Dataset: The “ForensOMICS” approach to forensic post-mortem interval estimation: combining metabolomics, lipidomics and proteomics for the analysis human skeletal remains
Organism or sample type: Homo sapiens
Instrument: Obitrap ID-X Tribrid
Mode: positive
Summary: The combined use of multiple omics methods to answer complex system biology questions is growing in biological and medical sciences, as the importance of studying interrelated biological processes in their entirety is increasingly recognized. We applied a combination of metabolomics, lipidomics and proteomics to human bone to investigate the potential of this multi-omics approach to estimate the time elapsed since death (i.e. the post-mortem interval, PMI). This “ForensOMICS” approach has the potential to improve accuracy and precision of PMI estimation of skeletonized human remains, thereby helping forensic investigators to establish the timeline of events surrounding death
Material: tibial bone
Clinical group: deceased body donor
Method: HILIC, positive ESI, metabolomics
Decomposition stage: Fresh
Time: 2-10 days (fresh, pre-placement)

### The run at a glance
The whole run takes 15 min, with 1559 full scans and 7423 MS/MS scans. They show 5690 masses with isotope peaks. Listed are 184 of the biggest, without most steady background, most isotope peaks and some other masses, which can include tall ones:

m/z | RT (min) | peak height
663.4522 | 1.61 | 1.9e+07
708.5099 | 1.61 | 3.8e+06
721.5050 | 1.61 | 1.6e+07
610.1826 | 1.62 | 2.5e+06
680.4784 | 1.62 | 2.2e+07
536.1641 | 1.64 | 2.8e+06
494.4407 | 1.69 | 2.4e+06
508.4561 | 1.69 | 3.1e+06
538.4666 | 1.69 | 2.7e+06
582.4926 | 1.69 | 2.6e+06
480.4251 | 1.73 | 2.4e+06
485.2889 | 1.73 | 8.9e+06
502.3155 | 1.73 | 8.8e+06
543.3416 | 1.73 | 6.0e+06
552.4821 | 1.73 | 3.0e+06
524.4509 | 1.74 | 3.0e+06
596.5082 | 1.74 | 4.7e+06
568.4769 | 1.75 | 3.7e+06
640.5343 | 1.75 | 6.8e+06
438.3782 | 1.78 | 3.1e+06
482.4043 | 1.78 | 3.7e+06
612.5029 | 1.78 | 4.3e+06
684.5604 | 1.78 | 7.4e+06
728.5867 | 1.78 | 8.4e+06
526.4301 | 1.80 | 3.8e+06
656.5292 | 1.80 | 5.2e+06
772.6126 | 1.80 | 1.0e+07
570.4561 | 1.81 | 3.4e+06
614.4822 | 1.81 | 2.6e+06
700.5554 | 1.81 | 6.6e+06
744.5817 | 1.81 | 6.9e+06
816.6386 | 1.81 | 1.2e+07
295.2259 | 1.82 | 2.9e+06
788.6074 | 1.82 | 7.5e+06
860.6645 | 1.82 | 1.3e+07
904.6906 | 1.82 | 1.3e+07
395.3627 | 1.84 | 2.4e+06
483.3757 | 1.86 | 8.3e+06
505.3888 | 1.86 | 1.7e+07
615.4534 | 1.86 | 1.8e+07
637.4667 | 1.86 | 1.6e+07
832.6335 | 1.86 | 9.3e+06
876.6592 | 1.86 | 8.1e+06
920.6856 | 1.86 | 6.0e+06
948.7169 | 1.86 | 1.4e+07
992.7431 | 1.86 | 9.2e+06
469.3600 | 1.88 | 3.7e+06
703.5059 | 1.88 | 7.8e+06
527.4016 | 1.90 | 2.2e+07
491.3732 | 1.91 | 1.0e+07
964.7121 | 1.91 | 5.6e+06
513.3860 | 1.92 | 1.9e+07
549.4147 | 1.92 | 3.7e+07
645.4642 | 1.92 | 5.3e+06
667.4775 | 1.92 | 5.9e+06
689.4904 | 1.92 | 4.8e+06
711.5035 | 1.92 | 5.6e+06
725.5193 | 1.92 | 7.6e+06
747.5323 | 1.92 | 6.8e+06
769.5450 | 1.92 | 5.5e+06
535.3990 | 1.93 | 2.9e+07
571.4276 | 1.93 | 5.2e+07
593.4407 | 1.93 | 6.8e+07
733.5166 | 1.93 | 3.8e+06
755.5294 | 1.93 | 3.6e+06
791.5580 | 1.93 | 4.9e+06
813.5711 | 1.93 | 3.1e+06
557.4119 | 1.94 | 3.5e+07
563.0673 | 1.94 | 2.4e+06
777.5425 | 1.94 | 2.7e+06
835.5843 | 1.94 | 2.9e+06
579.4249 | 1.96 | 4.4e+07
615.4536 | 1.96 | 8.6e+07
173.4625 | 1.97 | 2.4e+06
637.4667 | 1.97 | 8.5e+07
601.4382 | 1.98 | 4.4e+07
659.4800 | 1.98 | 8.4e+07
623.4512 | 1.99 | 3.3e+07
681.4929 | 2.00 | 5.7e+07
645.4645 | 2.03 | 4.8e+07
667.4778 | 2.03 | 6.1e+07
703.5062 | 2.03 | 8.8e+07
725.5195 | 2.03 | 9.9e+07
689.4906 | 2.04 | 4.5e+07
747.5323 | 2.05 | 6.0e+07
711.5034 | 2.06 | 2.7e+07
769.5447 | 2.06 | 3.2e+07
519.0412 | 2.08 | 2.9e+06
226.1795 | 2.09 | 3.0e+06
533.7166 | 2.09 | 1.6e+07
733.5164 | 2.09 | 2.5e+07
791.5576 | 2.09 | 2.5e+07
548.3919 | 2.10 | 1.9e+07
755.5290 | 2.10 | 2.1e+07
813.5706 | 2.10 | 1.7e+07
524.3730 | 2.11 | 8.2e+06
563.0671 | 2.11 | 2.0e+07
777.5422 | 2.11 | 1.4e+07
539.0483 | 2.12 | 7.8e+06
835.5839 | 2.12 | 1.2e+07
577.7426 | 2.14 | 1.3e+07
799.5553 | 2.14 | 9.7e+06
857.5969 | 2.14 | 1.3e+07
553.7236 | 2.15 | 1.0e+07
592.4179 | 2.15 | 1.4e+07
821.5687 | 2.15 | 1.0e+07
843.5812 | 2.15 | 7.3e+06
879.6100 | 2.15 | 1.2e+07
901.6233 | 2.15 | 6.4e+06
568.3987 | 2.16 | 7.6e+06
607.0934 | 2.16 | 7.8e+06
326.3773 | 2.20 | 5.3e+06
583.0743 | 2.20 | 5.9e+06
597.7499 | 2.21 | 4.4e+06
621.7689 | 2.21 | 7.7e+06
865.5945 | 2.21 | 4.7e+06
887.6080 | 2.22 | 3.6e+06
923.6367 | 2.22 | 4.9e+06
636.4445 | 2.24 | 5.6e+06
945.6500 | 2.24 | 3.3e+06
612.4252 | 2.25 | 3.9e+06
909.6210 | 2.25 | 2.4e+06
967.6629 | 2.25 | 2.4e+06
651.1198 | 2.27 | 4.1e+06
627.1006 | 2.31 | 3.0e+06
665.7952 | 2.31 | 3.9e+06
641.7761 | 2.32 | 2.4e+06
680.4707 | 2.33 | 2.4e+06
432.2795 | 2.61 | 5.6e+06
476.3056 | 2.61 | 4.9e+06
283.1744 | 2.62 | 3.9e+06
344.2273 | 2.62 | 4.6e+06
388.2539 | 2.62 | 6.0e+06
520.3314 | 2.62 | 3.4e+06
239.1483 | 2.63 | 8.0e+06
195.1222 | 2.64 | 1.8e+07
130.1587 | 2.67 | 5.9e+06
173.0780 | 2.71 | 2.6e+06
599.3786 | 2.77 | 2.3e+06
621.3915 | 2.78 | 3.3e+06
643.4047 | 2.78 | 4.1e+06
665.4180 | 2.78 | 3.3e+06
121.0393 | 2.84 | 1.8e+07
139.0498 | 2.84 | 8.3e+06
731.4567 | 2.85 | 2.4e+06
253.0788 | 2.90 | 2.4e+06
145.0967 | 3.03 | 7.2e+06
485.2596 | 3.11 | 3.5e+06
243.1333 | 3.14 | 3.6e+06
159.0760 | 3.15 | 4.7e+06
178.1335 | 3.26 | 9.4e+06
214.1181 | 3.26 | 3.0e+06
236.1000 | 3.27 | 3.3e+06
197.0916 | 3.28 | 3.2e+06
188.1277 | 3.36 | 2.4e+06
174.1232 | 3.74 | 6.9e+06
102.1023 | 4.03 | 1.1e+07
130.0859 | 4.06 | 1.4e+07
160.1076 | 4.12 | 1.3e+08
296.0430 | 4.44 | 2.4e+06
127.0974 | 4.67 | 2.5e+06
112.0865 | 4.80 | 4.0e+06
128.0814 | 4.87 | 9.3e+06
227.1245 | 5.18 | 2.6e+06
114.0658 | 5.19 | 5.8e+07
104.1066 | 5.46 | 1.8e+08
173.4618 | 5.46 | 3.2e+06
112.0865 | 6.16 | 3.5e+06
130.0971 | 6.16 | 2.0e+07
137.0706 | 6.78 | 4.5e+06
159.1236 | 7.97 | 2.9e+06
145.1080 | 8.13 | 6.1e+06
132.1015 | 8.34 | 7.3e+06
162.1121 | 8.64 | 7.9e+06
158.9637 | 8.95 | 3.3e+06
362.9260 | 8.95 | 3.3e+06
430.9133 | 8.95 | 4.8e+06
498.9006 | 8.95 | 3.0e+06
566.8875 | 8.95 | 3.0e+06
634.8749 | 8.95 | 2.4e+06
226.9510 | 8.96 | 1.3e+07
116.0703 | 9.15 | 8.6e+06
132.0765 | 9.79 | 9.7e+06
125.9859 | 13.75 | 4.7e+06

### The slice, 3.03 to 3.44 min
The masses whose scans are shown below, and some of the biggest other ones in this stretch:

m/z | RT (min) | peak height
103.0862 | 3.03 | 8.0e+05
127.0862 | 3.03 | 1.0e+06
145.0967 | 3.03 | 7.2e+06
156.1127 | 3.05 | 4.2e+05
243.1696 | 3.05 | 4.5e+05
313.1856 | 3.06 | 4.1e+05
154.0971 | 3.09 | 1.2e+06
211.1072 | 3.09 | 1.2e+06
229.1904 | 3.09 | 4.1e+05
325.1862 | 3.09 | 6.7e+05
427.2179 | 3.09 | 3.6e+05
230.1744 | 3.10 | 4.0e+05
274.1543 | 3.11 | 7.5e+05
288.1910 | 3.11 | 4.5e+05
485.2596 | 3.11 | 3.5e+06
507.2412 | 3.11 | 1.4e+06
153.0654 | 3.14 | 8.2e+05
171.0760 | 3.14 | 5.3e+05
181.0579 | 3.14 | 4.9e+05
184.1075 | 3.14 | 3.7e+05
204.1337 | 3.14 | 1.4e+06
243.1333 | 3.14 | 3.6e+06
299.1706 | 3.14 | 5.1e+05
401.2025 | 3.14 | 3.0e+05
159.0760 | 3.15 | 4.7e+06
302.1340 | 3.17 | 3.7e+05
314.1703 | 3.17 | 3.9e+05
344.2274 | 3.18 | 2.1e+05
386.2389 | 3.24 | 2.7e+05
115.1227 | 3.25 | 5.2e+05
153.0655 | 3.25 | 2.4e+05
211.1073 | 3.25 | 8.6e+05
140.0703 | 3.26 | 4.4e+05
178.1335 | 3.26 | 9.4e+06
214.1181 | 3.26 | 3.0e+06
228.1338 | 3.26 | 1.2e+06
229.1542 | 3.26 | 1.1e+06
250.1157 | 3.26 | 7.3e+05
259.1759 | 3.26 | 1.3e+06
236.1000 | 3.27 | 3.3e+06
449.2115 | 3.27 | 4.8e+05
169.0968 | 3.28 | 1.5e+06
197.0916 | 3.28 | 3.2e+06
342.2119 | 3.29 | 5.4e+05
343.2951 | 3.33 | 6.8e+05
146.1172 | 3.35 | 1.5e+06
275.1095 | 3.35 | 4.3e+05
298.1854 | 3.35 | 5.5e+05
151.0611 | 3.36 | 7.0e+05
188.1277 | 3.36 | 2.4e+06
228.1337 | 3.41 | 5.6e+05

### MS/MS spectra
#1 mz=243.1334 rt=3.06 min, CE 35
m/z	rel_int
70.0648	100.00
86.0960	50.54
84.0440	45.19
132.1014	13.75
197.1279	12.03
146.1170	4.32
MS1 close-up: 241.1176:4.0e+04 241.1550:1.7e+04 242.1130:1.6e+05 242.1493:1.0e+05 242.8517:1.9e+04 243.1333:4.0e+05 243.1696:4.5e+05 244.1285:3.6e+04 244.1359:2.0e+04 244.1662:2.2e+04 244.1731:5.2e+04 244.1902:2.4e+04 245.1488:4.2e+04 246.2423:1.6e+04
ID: The ion is C11H19N2O4+. Class: Carboxylic acids and derivatives.
Assigned peaks:
  197.1279: C10H17N2O2+ (loss of CH2O2)
  146.1170: C7H16NO2+ (loss of C4H3NO2)
  132.1014: C6H14NO2+ (loss of C5H5NO2)
  86.0960: C5H12N+ (loss of C6H7NO4)
  84.0440: C4H6NO+ (loss of C7H13NO3)
  70.0648: C4H8N+ (loss of C7H11NO4)

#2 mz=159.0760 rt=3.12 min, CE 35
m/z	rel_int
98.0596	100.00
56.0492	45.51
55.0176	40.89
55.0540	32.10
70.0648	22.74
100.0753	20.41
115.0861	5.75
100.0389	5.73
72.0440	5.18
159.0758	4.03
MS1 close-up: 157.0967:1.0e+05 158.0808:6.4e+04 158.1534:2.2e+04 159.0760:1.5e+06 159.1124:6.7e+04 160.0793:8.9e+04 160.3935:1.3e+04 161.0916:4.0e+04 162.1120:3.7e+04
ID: The ion is C6H11N2O3+.
Assigned peaks:
  159.0758: precursor
  115.0861: C5H11N2O+ (loss of CO2)
  100.0753: C5H10NO+ (loss of CHNO2)
  100.0389: C4H6NO2+ (loss of C2H5NO)
  98.0596: C5H8NO+ (loss of CH3NO2)
  72.0440: C3H6NO+ (loss of C3H5NO2)
  70.0648: C4H8N+ (loss of C2H3NO3)
  56.0492: C3H6N+ (loss of C3H5NO3)
  55.0540: C4H7+ (loss of C2H4N2O3)
  55.0176: C3H3O+ (loss of C3H8N2O2)

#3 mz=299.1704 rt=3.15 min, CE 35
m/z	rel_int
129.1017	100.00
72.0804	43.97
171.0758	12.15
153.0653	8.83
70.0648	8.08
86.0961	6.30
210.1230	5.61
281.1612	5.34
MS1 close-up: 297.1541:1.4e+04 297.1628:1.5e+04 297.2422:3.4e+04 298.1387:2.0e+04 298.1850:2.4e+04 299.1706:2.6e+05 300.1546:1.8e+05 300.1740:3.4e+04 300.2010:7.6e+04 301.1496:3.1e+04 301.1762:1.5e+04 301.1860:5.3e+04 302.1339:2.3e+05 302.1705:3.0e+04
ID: Likely formula C13H22N4O4 ([M+H]+, ion C13H23N4O4+).
Assigned peaks:
  210.1230: C10H16N3O2+ (loss of C3H7NO2)
  171.0758: C7H11N2O3+ (loss of C6H12N2O)
  153.0653: C7H9N2O2+ (loss of C6H14N2O2)
  129.1017: C6H13N2O+ (loss of C7H10N2O3)
  86.0961: C5H12N+
  72.0804: C4H10N+
  70.0648: C4H8N+

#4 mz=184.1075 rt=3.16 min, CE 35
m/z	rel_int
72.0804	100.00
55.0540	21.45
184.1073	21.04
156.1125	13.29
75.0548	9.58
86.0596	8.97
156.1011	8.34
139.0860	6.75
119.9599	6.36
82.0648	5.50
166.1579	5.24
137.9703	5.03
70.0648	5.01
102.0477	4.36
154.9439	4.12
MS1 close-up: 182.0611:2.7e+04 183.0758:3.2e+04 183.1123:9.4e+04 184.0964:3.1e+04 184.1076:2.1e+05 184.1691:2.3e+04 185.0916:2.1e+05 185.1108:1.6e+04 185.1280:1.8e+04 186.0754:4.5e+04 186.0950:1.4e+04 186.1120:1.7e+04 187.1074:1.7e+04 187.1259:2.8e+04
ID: The ion is C8H14N3O2+.
Assigned peaks:
  184.1073: precursor
  156.1125: C7H14N3O+ (loss of CO)
  139.0860: C7H11N2O+ (loss of CH3NO)
  86.0596: C4H8NO+ (loss of C4H6N2O)
  82.0648: C5H8N+ (loss of C3H6N2O2)
  75.0548: C2H7N2O+ (loss of C6H7NO)
  72.0804: C4H10N+ (loss of C4H4N2O2)
  70.0648: C4H8N+ (loss of C4H6N2O2)
  55.0540: C4H7+ (loss of C4H7N3O2)

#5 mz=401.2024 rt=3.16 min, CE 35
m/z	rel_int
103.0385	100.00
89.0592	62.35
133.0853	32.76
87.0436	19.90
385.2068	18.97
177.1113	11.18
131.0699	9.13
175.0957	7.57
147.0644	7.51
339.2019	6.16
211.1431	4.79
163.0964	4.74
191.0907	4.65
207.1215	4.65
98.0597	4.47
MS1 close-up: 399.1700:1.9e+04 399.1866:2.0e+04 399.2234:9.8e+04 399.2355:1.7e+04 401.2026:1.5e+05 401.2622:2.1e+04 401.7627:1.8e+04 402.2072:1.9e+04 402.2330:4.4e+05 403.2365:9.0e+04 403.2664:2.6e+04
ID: Ranked ion formulas (unconfirmed): C17H29N4O7+, score 0.71. Top candidate: [M+H]+ of C17H28N4O7. Under C17H29N4O7+: fragment formulas: 339.2019 C16H27N4O4+, 211.1431 C11H19N2O2+, 207.1215 C9H19O5+, 191.0907 C8H15O5+, 177.1113 C8H17O4+, 175.0957 C8H15O4+, 147.0644 C6H11O4+, 133.0853 C6H13O3+, 131.0699 C6H11O3+, 103.0385 C4H7O3+, 98.0597 C5H8NO+, 89.0592 C4H9O2+, 87.0436 C4H7O2+.

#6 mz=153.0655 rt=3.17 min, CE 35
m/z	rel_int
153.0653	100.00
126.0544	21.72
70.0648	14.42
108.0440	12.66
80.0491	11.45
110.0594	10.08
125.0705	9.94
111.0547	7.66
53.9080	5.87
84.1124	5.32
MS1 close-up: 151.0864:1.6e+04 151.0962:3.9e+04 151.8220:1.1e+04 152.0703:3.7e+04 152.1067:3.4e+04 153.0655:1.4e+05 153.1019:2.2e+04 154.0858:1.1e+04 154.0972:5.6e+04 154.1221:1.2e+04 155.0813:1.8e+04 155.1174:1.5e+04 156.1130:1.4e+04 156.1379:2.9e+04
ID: The ion is C7H9N2O2+.
Assigned peaks:
  153.0653: precursor
  126.0544: C6H8NO2+ (loss of HCN)
  125.0705: C6H9N2O+ (loss of CO)
  111.0547: C5H7N2O+ (loss of C2H2O)
  110.0594: C6H8NO+ (loss of HNCO)
  108.0440: C6H6NO+ (loss of CH3NO)
  80.0491: C5H6N+ (loss of C2H3NO2)
  70.0648: C4H8N+ (loss of C3HNO2)

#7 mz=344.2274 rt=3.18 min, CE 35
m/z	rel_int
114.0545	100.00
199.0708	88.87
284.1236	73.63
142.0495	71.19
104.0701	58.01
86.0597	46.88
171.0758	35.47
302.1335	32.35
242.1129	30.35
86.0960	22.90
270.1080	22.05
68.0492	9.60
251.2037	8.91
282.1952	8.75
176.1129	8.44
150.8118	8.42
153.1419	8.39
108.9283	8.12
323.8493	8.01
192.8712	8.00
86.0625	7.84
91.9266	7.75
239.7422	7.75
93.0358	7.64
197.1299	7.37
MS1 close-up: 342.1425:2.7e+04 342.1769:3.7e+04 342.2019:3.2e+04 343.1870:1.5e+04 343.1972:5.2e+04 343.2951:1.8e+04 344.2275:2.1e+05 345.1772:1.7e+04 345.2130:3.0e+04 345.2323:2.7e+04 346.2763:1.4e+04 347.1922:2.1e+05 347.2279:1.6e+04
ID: Not annotated.

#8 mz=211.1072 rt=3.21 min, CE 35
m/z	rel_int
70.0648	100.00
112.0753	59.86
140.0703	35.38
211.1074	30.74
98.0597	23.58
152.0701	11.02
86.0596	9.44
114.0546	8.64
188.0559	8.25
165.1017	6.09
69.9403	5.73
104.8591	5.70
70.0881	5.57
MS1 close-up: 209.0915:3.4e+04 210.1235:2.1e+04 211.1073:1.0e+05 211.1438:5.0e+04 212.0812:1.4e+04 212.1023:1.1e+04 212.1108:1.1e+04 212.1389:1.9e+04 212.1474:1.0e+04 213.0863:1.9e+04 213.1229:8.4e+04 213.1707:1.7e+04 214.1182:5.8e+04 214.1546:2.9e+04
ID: The ion is C10H15N2O3+. Class: Carboxylic acids and derivatives.
Candidates for C10H16N2O4 [M+H-H2O]+, with the chance of each:
  CC(=O)N1CCCC1C(=O)NC(C)C(=O)O (in silico), p=0.15
  something else, p=0.85
Assigned peaks:
  211.1074: precursor
  165.1017: C9H13N2O+ (loss of CH2O2)
  152.0701: C8H10NO2+ (loss of C2H5NO)
  140.0703: C7H10NO2+ (loss of C3H5NO)
  114.0546: C5H8NO2+ (loss of C5H7NO)
  112.0753: C6H10NO+ (loss of C4H5NO2)
  98.0597: C5H8NO+ (loss of C5H7NO2)
  86.0596: C4H8NO+ (loss of C6H7NO2)
  70.0648: C4H8N+ (loss of C6H7NO3)

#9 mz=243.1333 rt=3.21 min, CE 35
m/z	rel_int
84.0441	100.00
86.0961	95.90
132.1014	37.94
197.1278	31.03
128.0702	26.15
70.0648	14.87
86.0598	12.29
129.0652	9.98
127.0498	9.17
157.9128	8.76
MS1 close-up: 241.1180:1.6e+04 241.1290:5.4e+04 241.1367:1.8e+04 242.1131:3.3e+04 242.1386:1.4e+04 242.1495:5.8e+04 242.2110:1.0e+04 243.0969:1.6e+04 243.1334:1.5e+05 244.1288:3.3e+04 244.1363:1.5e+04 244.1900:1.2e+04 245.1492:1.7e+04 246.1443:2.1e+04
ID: The ion is C11H19N2O4+. Class: Carboxylic acids and derivatives.
Assigned peaks:
  197.1278: C10H17N2O2+ (loss of CH2O2)
  132.1014: C6H14NO2+ (loss of C5H5NO2)
  129.0652: C5H9N2O2+ (loss of C6H10O2)
  128.0702: C6H10NO2+ (loss of C5H9NO2)
  127.0498: C5H7N2O2+ (loss of C6H12O2)
  86.0961: C5H12N+ (loss of C6H7NO4)
  86.0598: C4H8NO+ (loss of C7H11NO3)
  84.0441: C4H6NO+ (loss of C7H13NO3)
  70.0648: C4H8N+ (loss of C7H11NO4)

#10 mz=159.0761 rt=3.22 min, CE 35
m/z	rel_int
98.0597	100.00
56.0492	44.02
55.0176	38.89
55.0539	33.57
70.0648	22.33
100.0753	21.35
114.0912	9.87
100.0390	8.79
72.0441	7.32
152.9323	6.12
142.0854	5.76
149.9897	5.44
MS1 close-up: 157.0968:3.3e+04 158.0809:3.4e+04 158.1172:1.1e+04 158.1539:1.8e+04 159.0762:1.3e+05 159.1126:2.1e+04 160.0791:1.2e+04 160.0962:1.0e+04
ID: The ion is C6H11N2O3+.
Assigned peaks:
  100.0753: C5H10NO+ (loss of CHNO2)
  100.0390: C4H6NO2+ (loss of C2H5NO)
  98.0597: C5H8NO+ (loss of CH3NO2)
  72.0441: C3H6NO+ (loss of C3H5NO2)
  70.0648: C4H8N+ (loss of C2H3NO3)
  56.0492: C3H6N+ (loss of C3H5NO3)
  55.0539: C4H7+ (loss of C2H4N2O3)
  55.0176: C3H3O+ (loss of C3H8N2O2)

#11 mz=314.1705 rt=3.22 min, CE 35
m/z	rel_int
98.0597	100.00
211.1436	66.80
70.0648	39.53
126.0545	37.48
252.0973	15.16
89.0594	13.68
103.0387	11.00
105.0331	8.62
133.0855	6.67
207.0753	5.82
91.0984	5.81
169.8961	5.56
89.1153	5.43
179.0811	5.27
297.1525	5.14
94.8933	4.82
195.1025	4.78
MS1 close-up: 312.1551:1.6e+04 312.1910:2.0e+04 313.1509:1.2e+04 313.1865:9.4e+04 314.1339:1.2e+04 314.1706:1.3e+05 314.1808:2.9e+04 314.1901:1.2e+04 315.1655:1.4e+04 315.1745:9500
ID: Likely formula C14H23N3O5 ([M+H]+, ion C14H24N3O5+).
Candidates for C14H23N3O5 [M+H]+, with the chance of each:
  CC(C)CC(NC(=O)C1CCCN1C=O)C(=O)NCC(=O)O (in silico), p=0.08
  CCC(C)C(NC(=O)C1CCCN1C=O)C(=O)NCC(=O)O (in silico), p=0.08
  something else, p=0.84
Assigned peaks:
  252.0973: C11H14N3O4+
  211.1436: C11H19N2O2+ (loss of C3H5NO3)
  179.0811: C9H11N2O2+ (loss of C5H13NO3)
  133.0855: C6H13O3+ (loss of C8H11N3O2)
  126.0545: C6H8NO2+ (loss of C8H16N2O3)
  105.0331: C7H5O+
  103.0387: C4H7O3+
  98.0597: C5H8NO+
  89.0594: C4H9O2+
  70.0648: C4H8N+

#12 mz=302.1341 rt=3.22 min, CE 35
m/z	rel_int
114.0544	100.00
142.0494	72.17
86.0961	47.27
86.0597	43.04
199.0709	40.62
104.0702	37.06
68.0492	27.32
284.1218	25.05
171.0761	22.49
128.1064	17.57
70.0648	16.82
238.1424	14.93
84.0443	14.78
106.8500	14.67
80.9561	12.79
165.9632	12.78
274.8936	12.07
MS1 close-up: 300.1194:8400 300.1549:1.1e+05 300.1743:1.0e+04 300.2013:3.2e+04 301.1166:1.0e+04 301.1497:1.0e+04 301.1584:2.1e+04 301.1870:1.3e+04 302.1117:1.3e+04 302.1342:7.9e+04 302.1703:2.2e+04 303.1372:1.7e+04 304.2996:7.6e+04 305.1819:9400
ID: The ion is C12H20N3O6+. Class: Carboxylic acids and derivatives.
Assigned peaks:
  199.0709: C8H11N2O4+ (loss of C4H9NO2)
  171.0761: C7H11N2O3+ (loss of C5H9NO3)
  142.0494: C6H8NO3+ (loss of C6H12N2O3)
  128.1064: C7H14NO+ (loss of C5H6N2O5)
  114.0544: C5H8NO2+ (loss of C7H12N2O4)
  104.0702: C4H10NO2+ (loss of C8H10N2O4)
  86.0961: C5H12N+
  86.0597: C4H8NO+
  84.0443: C4H6NO+
  70.0648: C4H8N+
  68.0492: C4H6N+

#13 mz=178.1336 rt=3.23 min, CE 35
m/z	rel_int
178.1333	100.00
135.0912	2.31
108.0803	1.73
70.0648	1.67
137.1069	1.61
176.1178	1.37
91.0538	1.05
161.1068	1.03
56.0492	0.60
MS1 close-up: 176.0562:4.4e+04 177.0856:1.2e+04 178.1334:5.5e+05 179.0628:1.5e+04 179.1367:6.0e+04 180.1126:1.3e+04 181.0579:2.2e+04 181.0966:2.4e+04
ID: The ion is C10H16N3+.
Assigned peaks:
  178.1333: precursor
  161.1068: C10H13N2+ (loss of NH3)
  137.1069: C8H13N2+ (loss of C2H3N)
  135.0912: C8H11N2+ (loss of C2H5N)
  108.0803: C7H10N+ (loss of C3H6N2)
  91.0538: C7H7+ (loss of C3H9N3)
  70.0648: C4H8N+ (loss of C6H8N2)
  56.0492: C3H6N+ (loss of C7H10N2)

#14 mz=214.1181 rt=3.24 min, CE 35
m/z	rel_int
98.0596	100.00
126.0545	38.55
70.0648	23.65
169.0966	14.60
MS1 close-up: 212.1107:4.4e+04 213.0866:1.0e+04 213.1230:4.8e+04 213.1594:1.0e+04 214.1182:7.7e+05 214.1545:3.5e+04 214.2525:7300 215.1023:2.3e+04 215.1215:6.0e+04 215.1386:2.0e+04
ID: Likely formula C9H15N3O3 ([M+H]+, ion C9H16N3O3+). Class: Carboxylic acids and derivatives.
Candidates for C9H15N3O3 [M+H]+, with the chance of each:
  CC(NC(=O)C1CCCN1C=O)C(N)=O (in silico), p=0.13
  2-[[2-(2-oxopyrrolidin-1-yl)acetyl]amino]propanamide, CC(NC(=O)CN1CCCC1=O)C(N)=O, p=0.08
  something else, p=0.79
Assigned peaks:
  169.0966: C8H13N2O2+ (loss of CH3NO)
  126.0545: C6H8NO2+ (loss of C3H8N2O)
  98.0596: C5H8NO+ (loss of C4H8N2O2)
  70.0648: C4H8N+ (loss of C5H8N2O3)

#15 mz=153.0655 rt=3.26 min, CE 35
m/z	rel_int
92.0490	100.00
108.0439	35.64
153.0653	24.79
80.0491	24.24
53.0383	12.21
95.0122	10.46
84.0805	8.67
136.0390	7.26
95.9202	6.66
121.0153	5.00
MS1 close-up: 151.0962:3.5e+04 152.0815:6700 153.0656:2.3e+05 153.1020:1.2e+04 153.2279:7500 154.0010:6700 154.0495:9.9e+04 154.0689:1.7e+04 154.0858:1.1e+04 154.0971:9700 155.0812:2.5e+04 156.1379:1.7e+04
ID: [M+H]+ of C7H8N2O2; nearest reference Cn1ccc(=O)c(C(=N)O)c1, or a close isomer.
Assigned peaks:
  153.0653: precursor
  136.0390: C7H6NO2+ (loss of NH3)
  108.0439: C6H6NO+ (loss of CH3NO)
  95.0122: C5H3O2+ (loss of C2H6N2)
  92.0490: C6H6N+ (loss of CH3NO2)
  80.0491: C5H6N+ (loss of C2H3NO2)
  53.0383: C4H5+ (loss of C3H4N2O2)

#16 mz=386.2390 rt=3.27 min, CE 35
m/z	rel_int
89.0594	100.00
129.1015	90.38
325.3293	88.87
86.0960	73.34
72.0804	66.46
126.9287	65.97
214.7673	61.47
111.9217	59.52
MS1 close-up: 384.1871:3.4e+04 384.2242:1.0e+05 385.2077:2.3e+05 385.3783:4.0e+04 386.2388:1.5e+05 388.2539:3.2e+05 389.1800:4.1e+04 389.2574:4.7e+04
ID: Ion formula probably C16H36NO9+. This scan alone may not settle the call. Some main peaks are unassigned, so the spectrum may be mixed.

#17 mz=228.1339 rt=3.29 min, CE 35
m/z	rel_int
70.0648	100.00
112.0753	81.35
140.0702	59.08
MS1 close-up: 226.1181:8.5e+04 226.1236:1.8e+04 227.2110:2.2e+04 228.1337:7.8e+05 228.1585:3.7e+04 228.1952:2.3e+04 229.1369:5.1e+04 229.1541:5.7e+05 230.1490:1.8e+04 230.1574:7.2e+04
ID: Likely formula C10H17N3O3 ([M+H]+, ion C10H18N3O3+).
Candidates for C10H17N3O3 [M+H]+, with the chance of each:
  CC(=O)N1CCCC1C(=O)NC(C)C(N)=O (in silico), p=0.16
  something else, p=0.84
Assigned peaks:
  140.0702: C7H10NO2+ (loss of C3H8N2O)
  112.0753: C6H10NO+ (loss of C4H8N2O2)
  70.0648: C4H8N+ (loss of C6H10N2O3)

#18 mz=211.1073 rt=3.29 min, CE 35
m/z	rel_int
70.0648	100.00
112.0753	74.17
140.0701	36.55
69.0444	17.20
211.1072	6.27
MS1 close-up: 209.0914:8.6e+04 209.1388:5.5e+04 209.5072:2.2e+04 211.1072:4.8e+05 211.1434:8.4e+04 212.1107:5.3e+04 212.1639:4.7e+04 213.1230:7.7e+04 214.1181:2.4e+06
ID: Comes out with scan 17, and the two masses fit one molecule, C10H17N3O3, as [M+H]+ there and [M+H-NH3]+ here. That would make the ion C10H15N2O3+.
Candidates for C10H16N2O4 [M+H-H2O]+, with the chance of each:
  CC(=O)N1CCCC1C(=O)NC(C)C(=O)O (in silico), p=0.15
  something else, p=0.85
Assigned peaks:
  211.1072: precursor
  140.0701: C7H10NO2+ (loss of C3H5NO)
  112.0753: C6H10NO+ (loss of C4H5NO2)
  70.0648: C4H8N+ (loss of C6H7NO3)
  69.0444: C3H5N2+ (loss of C7H10O3)

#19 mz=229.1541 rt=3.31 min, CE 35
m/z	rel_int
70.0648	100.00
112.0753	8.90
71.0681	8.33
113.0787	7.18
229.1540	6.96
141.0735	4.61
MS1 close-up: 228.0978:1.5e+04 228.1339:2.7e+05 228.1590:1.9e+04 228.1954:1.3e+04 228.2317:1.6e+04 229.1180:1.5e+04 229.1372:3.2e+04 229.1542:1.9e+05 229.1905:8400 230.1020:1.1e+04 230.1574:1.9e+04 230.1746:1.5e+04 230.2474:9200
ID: The ion is C11H21N2O3+. Class: Carboxylic acids and derivatives.
Candidates for C11H20N2O3 [M+H]+, with the chance of each:
  Pro-ile, CCC(C)C(NC(=O)C1CCCN1)C(=O)O, p=0.11
  something else, p=0.89
Assigned peaks:
  229.1540: precursor
  112.0753: C6H10NO+ (loss of C5H11NO2)
  70.0648: C4H8N+ (loss of C7H13NO3)

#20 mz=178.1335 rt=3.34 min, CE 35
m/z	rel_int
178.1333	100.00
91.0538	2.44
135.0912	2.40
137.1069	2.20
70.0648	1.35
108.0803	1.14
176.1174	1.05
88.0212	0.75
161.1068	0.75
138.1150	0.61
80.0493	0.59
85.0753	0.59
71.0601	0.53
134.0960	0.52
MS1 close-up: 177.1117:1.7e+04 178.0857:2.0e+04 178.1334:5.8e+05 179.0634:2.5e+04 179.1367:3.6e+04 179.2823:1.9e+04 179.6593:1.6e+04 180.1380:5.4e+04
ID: The ion is C10H16N3+.
Assigned peaks:
  178.1333: precursor
  161.1068: C10H13N2+ (loss of NH3)
  137.1069: C8H13N2+ (loss of C2H3N)
  135.0912: C8H11N2+ (loss of C2H5N)
  134.0960: C9H12N+ (loss of CH4N2)
  108.0803: C7H10N+ (loss of C3H6N2)
  91.0538: C7H7+ (loss of C3H9N3)
  85.0753: C4H9N2+ (loss of C6H7N)
  80.0493: C5H6N+ (loss of C5H10N2)
  71.0601: C3H7N2+ (loss of C7H9N)
  70.0648: C4H8N+ (loss of C6H8N2)

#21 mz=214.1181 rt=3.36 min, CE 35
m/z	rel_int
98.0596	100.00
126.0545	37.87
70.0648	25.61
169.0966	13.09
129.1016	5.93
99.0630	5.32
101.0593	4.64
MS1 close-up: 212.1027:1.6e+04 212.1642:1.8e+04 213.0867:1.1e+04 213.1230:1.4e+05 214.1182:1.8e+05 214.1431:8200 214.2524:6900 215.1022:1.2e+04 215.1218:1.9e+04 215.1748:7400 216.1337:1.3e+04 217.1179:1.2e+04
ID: Likely formula C9H15N3O3 ([M+H]+, ion C9H16N3O3+). Class: Carboxylic acids and derivatives.
Candidates for C9H15N3O3 [M+H]+, with the chance of each:
  CC(NC(=O)C1CCCN1C=O)C(N)=O (in silico), p=0.13
  2-[[2-(2-oxopyrrolidin-1-yl)acetyl]amino]propanamide, CC(NC(=O)CN1CCCC1=O)C(N)=O, p=0.08
  something else, p=0.79
Assigned peaks:
  169.0966: C8H13N2O2+ (loss of CH3NO)
  129.1016: C6H13N2O+ (loss of C3H3NO2)
  126.0545: C6H8NO2+ (loss of C3H8N2O)
  101.0593: C5H9O2+ (loss of C4H7N3O)
  98.0596: C5H8NO+ (loss of C4H8N2O2)
  70.0648: C4H8N+ (loss of C5H8N2O3)

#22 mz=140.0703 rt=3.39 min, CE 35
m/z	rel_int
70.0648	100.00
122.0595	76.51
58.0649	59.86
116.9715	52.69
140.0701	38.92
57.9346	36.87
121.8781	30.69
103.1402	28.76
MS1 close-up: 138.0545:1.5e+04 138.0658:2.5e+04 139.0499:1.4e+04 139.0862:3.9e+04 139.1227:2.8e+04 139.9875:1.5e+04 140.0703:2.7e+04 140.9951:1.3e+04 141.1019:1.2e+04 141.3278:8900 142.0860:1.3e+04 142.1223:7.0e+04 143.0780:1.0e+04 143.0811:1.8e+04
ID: Comes out with scan 17, which has this ion among its fragments, so it may be a piece broken off in the ion source. From this scan alone: The ion is C7H10NO2+.
Assigned peaks:
  140.0701: precursor
  122.0595: C7H8NO+ (loss of H2O)
  70.0648: C4H8N+ (loss of C3H2O2)
  58.0649: C3H8N+ (loss of C4H2O2)

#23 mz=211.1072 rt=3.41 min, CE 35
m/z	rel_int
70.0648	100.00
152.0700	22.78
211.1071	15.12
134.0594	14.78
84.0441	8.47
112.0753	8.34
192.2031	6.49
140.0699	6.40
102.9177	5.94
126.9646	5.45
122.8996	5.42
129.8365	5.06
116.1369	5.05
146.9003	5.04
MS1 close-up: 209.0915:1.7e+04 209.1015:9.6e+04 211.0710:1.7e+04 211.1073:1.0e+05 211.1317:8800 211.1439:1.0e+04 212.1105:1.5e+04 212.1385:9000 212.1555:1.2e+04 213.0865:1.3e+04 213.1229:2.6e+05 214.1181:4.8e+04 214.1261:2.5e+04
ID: Elutes with scan 17, and the two masses fit one molecule, C10H17N3O3, as [M+H]+ there and [M+H-NH3]+ here. So this ion is probably C10H15N2O3+.
Assigned peaks:
  211.1071: precursor
  152.0700: C8H10NO2+ (loss of C2H5NO)
  140.0699: C7H10NO2+ (loss of C3H5NO)
  134.0594: C8H8NO+ (loss of C2H7NO2)
  112.0753: C6H10NO+ (loss of C4H5NO2)
  84.0441: C4H6NO+ (loss of C6H9NO2)
  70.0648: C4H8N+ (loss of C6H7NO3)

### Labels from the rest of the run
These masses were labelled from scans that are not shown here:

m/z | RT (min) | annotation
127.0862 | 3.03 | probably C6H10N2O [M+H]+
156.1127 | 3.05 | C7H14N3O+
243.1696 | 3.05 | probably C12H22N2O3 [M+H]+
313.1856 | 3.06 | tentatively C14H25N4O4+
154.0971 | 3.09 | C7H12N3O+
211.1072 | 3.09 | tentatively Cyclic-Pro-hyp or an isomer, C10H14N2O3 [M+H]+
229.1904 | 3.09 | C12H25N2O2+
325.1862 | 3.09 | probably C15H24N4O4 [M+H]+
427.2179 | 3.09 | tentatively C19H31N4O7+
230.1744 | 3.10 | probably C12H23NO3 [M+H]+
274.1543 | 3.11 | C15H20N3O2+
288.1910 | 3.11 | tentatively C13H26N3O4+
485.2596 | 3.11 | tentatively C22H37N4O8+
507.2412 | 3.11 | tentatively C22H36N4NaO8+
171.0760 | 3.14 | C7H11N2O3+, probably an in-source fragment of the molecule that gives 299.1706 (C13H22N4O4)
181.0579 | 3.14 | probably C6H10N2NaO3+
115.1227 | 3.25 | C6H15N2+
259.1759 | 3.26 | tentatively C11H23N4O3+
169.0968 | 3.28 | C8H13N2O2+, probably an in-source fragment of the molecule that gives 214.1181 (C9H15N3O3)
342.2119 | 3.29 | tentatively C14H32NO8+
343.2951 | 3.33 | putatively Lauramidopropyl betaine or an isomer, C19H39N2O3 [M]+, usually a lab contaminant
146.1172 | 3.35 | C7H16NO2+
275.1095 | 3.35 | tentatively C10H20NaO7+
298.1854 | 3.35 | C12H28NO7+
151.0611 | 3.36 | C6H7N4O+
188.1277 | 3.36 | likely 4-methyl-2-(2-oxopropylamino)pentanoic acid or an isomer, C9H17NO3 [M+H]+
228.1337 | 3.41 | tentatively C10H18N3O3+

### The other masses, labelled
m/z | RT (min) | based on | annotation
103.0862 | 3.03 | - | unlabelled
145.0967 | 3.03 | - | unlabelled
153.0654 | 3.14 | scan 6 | C7H9N2O2+
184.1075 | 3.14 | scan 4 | C8H14N3O2+
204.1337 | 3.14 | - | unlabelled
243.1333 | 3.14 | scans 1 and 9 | C11H19N2O4+
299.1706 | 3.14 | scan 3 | probably C13H22N4O4 [M+H]+
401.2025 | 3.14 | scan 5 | unlabelled
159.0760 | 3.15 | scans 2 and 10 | C6H11N2O3+
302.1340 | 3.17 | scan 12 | C12H20N3O6+
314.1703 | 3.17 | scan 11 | probably C14H23N3O5 [M+H]+
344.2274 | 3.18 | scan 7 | unlabelled
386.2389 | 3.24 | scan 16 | tentatively C16H36NO9+ (the spectrum may be mixed)
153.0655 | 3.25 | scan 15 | tentatively Cn1ccc(=O)c(C(=N)O)c1 or an isomer, C7H8N2O2 [M+H]+
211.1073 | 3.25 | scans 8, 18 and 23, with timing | probably [M+H-NH3]+ of the molecule that gives 228.1338 (C10H17N3O3)
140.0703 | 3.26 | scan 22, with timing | C7H10NO2+, probably an in-source fragment of the molecule that gives 228.1338 (C10H17N3O3)
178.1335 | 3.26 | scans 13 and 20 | C10H16N3+
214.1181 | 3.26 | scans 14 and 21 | probably C9H15N3O3 [M+H]+
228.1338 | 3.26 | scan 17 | probably C10H17N3O3 [M+H]+
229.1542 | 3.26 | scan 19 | C11H21N2O3+
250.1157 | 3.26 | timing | probably [M+Na]+ of the molecule that gives 228.1338 (C10H17N3O3)
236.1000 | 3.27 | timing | probably [M+Na]+ of the molecule that gives 214.1181 (C9H15N3O3)
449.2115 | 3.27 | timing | probably [2M+Na]+ of the molecule that gives 214.1181 (C9H15N3O3)
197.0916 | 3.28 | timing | probably [M+H-NH3]+ of the molecule that gives 214.1181 (C9H15N3O3)

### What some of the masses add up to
- At 3.14 min, 2 masses probably come from one molecule, C13H22N4O4: 299.1706 [M+H]+ and 171.0760 fragment.
- At 3.26 min, 5 masses probably come from one molecule, C9H15N3O3: 214.1181 [M+H]+, 236.1000 [M+Na]+, 449.2115 [2M+Na]+, 197.0916 [M+H-NH3]+ and 169.0968 fragment.
- At 3.26 min, 4 masses probably come from one molecule, C10H17N3O3: 228.1338 [M+H]+, 250.1157 [M+Na]+, 211.1073 [M+H-NH3]+ and 140.0703 fragment.